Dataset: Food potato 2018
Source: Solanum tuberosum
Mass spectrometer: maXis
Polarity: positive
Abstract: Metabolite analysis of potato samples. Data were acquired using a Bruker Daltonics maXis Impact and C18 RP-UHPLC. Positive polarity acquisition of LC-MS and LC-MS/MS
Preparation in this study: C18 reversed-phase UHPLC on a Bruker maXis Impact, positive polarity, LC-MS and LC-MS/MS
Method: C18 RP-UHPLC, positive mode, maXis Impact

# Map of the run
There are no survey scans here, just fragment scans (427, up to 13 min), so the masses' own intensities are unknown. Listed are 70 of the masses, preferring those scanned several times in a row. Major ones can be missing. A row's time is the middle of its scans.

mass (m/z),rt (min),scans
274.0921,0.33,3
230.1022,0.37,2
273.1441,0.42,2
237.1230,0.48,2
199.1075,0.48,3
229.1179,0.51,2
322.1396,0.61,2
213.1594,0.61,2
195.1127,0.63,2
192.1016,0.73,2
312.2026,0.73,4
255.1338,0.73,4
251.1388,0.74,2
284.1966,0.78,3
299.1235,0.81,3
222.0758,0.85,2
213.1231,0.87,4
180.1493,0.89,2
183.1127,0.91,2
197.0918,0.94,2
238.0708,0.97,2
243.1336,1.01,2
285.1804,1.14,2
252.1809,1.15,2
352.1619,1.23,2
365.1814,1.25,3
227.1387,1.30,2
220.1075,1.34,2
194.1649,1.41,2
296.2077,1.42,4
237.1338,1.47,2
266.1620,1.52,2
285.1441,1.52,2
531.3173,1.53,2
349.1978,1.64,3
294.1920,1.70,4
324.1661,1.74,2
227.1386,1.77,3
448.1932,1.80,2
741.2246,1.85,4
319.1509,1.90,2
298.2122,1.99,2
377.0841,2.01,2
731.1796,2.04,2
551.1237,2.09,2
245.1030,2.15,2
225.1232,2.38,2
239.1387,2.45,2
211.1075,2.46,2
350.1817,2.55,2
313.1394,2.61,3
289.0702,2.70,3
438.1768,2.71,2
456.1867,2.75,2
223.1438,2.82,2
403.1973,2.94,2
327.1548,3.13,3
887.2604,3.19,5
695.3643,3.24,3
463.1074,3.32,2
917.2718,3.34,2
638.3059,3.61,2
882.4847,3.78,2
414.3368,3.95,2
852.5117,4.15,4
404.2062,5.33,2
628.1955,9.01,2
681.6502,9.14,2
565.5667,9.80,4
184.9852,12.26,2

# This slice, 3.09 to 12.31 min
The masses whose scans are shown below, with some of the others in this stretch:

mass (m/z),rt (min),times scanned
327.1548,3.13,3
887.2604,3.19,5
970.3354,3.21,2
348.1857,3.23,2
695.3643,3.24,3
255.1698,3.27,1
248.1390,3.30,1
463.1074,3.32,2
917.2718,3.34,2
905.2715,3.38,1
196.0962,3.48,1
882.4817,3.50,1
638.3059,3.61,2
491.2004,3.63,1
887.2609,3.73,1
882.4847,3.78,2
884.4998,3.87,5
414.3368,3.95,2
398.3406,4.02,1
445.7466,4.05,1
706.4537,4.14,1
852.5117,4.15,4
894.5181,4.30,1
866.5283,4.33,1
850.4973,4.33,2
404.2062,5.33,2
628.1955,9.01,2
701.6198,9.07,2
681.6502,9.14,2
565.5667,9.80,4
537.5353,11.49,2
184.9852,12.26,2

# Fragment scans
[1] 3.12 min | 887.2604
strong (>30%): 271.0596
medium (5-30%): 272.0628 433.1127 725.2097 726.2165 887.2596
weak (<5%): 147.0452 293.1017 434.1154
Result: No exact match. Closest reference: a known compound, COc1cc(-c2[o+]c3cccc(OC4OC(CO)C(O)C(O)C4O)c3cc2OC2OC(COC3OC(C)C(OC(=O)C=Cc4ccc(O)cc4)C(O)C3O)C(O)C(O)C2O)cc(O)c1O ([M]+ 917.2710), shifted by -30.0106 (-CH2O). That gives C42H47O21+.
Annotated peaks:
m/z 147.0452 C9H7O2+
m/z 271.0596 C15H11O5+
m/z 293.1017 C15H17O6+
m/z 433.1127 C21H21O10+
m/z 887.2596 precursor

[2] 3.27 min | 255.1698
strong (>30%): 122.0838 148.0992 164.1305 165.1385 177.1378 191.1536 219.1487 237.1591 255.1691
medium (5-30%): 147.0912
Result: Likely formula C13H22N2O3 ([M+H]+, ion C13H23N2O3+).
Annotated peaks:
m/z 165.1385 C10H17N2+ loss of C3H6O3
m/z 177.1378 C11H17N2+ loss of C2H6O3
m/z 191.1536 C12H19N2+ loss of CH2O2 + H2O
m/z 219.1487 C13H19N2O+ loss of 2 H2O
m/z 237.1591 C13H21N2O2+ loss of H2O
m/z 255.1691 precursor

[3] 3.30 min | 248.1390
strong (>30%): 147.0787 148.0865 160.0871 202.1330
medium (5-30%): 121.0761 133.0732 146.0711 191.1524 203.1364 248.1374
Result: Likely formula C13H17N3O2 ([M+H]+, ion C13H18N3O2+).
Annotated peaks:
m/z 121.0761 C7H9N2+
m/z 146.0711 C8H8N3+
m/z 148.0865 C8H10N3+
m/z 160.0871 C9H10N3+ loss of C4H8O2
m/z 202.1330 C12H16N3+ loss of CH2O2
m/z 248.1374 precursor

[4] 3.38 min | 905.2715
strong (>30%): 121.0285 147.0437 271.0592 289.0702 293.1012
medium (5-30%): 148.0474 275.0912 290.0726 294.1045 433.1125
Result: Likely formula C42H48O22 ([M+H]+, ion C42H49O22+).
Annotated peaks:
m/z 121.0285 C7H5O2+
m/z 147.0437 C9H7O2+
m/z 271.0592 C15H11O5+
m/z 275.0912 C15H15O5+
m/z 289.0702 C15H13O6+
m/z 293.1012 C15H17O6+
m/z 433.1125 C21H21O10+
Structure candidates for C42H48O22 [M+H]+, most likely first:
CC1OC(OCC2OC(OC3=C(c4ccc(O)c(O)c4)OC4=CC(O)C=C(OC5OC(CO)C(O)C(O)C5O)C4=C3)C(O)C(O)C2O)C(O)C(O)C1OC(=O)C=Cc1ccc(O)cc1 (in silico) 0.13
none of these 0.87

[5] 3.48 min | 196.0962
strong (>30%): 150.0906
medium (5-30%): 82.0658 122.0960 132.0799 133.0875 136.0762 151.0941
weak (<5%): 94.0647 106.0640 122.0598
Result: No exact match. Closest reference: 5-acetyl-2,6-dimethyl-2,3-dihydro-1H-pyridin-4-one, CC(=O)C1=C(C)NC(C)CC1=O ([M+H]+ 168.1019), shifted by +27.9949 (+CO). Ion C10H14NO3+, neutral C10H13NO3. The scaffold is a hypothesis.
Annotated peaks:
m/z 82.0658 C5H8N+
m/z 94.0647 C6H8N+
m/z 106.0640 C7H8N+ loss of C3H6O3
m/z 122.0598 C7H8NO+ loss of C3H6O2
m/z 122.0960 C8H12N+ loss of C2H2O3
m/z 132.0799 C9H10N+ loss of CH2O2 + H2O
m/z 136.0762 C8H10NO+ loss of C2H4O2
m/z 150.0906 C9H12NO+ loss of CH2O2

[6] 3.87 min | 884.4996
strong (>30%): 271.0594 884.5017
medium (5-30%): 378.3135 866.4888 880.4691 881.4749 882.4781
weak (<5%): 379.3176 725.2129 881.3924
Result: Likely formula C45H73NO16 ([M+H]+, ion C45H74NO16+). Likely class: Steroids and steroid derivatives. This scan alone may not settle the call.
Annotated peaks:
m/z 271.0594 C15H11O5+
m/z 378.3135 C27H40N+
m/z 866.4888 C45H72NO15+ loss of H2O
m/z 884.5017 precursor

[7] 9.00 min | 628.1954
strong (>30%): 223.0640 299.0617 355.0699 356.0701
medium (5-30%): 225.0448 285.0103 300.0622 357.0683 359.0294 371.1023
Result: Reads as siloxane background ion.

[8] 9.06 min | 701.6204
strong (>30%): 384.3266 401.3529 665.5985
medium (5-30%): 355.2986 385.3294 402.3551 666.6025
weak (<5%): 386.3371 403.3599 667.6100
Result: Tentative composition C44H81N2O4+. Likely class: Fatty Acyls.
Annotated peaks:
m/z 355.2986 C25H39O+
m/z 384.3266 C26H42NO+
m/z 401.3529 C26H45N2O+
m/z 665.5985 C44H77N2O2+ loss of 2 H2O
Structure candidates for C44H80N2O4 [M+H]+, most likely first:
CCCCCCC(O)CCCCCCCCCCC(=O)NCc1cccc(CNC(=O)CCCCCCCCCCC(O)CCCCCC)c1 0.28
CCCCCCC(O)CCCCCCCCCCC(=O)NCc1ccc(CNC(=O)CCCCCCCCCCC(O)CCCCCC)cc1 0.17
CCCCCCCC(O)CCCCCCCCCC(=O)NCc1cccc(CNC(=O)CCCCCCCCCC(O)CCCCCCC)c1 0.03
none of these 0.52

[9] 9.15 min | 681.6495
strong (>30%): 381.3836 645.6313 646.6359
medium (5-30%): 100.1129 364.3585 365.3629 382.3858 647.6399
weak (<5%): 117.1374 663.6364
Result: Tentatively CCCCCCC(O)CCCCCCCCCCC(=O)NCCCCCCNC(=O)CCCCCCCCCCC(O)CCCCCC or a related isomer (C42H84N2O4, [M+H]+). Likely class: Fatty Acyls.
Annotated peaks:
m/z 100.1129 C6H14N+
m/z 364.3585 C24H46NO+
m/z 381.3836 C24H49N2O+
m/z 645.6313 C42H81N2O2+ loss of 2 H2O
m/z 663.6364 C42H83N2O3+ loss of H2O

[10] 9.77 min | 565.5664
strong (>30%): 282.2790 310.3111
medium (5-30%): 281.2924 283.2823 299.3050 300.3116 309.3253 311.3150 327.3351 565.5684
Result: [M+H]+ of C36H72N2O2; probably N-[2-(hexadecanoylamino)ethyl]octadecanamide, CCCCCCCCCCCCCCCCCC(=O)NCCNC(=O)CCCCCCCCCCCCCCC or a near isomer. Likely class: Fatty Acyls.
Annotated peaks:
m/z 281.2924 C18H37N2+
m/z 282.2790 C18H36NO+
m/z 299.3050 C18H39N2O+
m/z 309.3253 C20H41N2+
m/z 310.3111 C20H40NO+
m/z 327.3351 C20H43N2O+
m/z 565.5684 precursor

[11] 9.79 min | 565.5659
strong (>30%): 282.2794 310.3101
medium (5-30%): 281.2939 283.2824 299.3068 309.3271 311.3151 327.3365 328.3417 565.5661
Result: [M+H]+ of C36H72N2O2; probably N-[2-(hexadecanoylamino)ethyl]octadecanamide, CCCCCCCCCCCCCCCCCC(=O)NCCNC(=O)CCCCCCCCCCCCCCC or a near isomer. Likely class: Fatty Acyls.
Annotated peaks:
m/z 281.2939 C18H37N2+
m/z 282.2794 C18H36NO+
m/z 299.3068 C18H39N2O+
m/z 309.3271 C20H41N2+
m/z 310.3101 C20H40NO+
m/z 327.3365 C20H43N2O+
m/z 565.5661 precursor

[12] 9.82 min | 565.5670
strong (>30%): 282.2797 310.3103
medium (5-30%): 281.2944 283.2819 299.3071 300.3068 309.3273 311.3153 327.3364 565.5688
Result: [M+H]+ of C36H72N2O2; probably N-[2-(hexadecanoylamino)ethyl]octadecanamide, CCCCCCCCCCCCCCCCCC(=O)NCCNC(=O)CCCCCCCCCCCCCCC or a near isomer.
Annotated peaks:
m/z 281.2944 C18H37N2+
m/z 282.2797 C18H36NO+
m/z 299.3071 C18H39N2O+
m/z 309.3273 C20H41N2+
m/z 310.3103 C20H40NO+
m/z 327.3364 C20H43N2O+
m/z 565.5688 precursor

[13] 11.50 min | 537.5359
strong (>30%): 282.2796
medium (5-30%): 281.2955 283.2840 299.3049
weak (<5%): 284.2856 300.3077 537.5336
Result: Tentatively N-[2-(hexadecanoylamino)ethyl]hexadecanamide, CCCCCCCCCCCCCCCC(=O)NCCNC(=O)CCCCCCCCCCCCCCC or a related isomer (C34H68N2O2, [M+H]+). Likely class: Fatty Acyls.
Annotated peaks:
m/z 281.2955 C18H37N2+
m/z 282.2796 C18H36NO+
m/z 299.3049 C18H39N2O+
m/z 537.5336 precursor

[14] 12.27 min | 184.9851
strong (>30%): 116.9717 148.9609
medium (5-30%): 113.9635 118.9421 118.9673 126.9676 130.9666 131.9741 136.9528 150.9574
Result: Reads as inorganic or metal-containing ion.

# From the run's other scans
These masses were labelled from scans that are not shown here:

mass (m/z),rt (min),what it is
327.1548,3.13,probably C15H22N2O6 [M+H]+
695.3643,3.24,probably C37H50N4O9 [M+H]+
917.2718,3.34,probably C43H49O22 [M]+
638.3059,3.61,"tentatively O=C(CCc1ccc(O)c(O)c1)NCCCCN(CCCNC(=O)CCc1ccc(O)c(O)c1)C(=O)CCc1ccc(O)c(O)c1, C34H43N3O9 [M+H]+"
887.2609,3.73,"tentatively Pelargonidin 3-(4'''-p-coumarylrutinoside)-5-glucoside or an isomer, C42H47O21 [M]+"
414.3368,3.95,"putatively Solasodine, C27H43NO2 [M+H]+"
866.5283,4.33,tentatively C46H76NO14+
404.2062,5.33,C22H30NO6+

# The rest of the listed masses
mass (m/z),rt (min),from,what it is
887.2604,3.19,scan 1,C42H47O21+
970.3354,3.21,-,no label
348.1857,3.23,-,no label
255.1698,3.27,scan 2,probably C13H22N2O3 [M+H]+
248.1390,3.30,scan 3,probably C13H17N3O2 [M+H]+
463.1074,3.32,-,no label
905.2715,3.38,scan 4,probably C42H48O22 [M+H]+
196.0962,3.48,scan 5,probably C10H13NO3 [M+H]+
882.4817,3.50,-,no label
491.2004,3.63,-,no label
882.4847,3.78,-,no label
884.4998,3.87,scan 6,probably C45H73NO16 [M+H]+
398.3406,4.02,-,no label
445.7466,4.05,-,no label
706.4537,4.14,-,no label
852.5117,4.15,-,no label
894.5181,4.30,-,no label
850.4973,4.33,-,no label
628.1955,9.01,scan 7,probably a siloxane background ion
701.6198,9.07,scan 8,tentatively C44H81N2O4+
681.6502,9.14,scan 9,"tentatively CCCCCCC(O)CCCCCCCCCCC(=O)NCCCCCCNC(=O)CCCCCCCCCCC(O)CCCCCC or an isomer, C42H84N2O4 [M+H]+, usually a lab contaminant"
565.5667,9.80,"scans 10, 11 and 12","likely N-[2-(hexadecanoylamino)ethyl]octadecanamide or an isomer, C36H72N2O2 [M+H]+, usually a lab contaminant"
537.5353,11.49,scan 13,"tentatively N-[2-(hexadecanoylamino)ethyl]hexadecanamide or an isomer, C34H68N2O2 [M+H]+, usually a lab contaminant"
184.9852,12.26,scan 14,probably an inorganic or metal-containing ion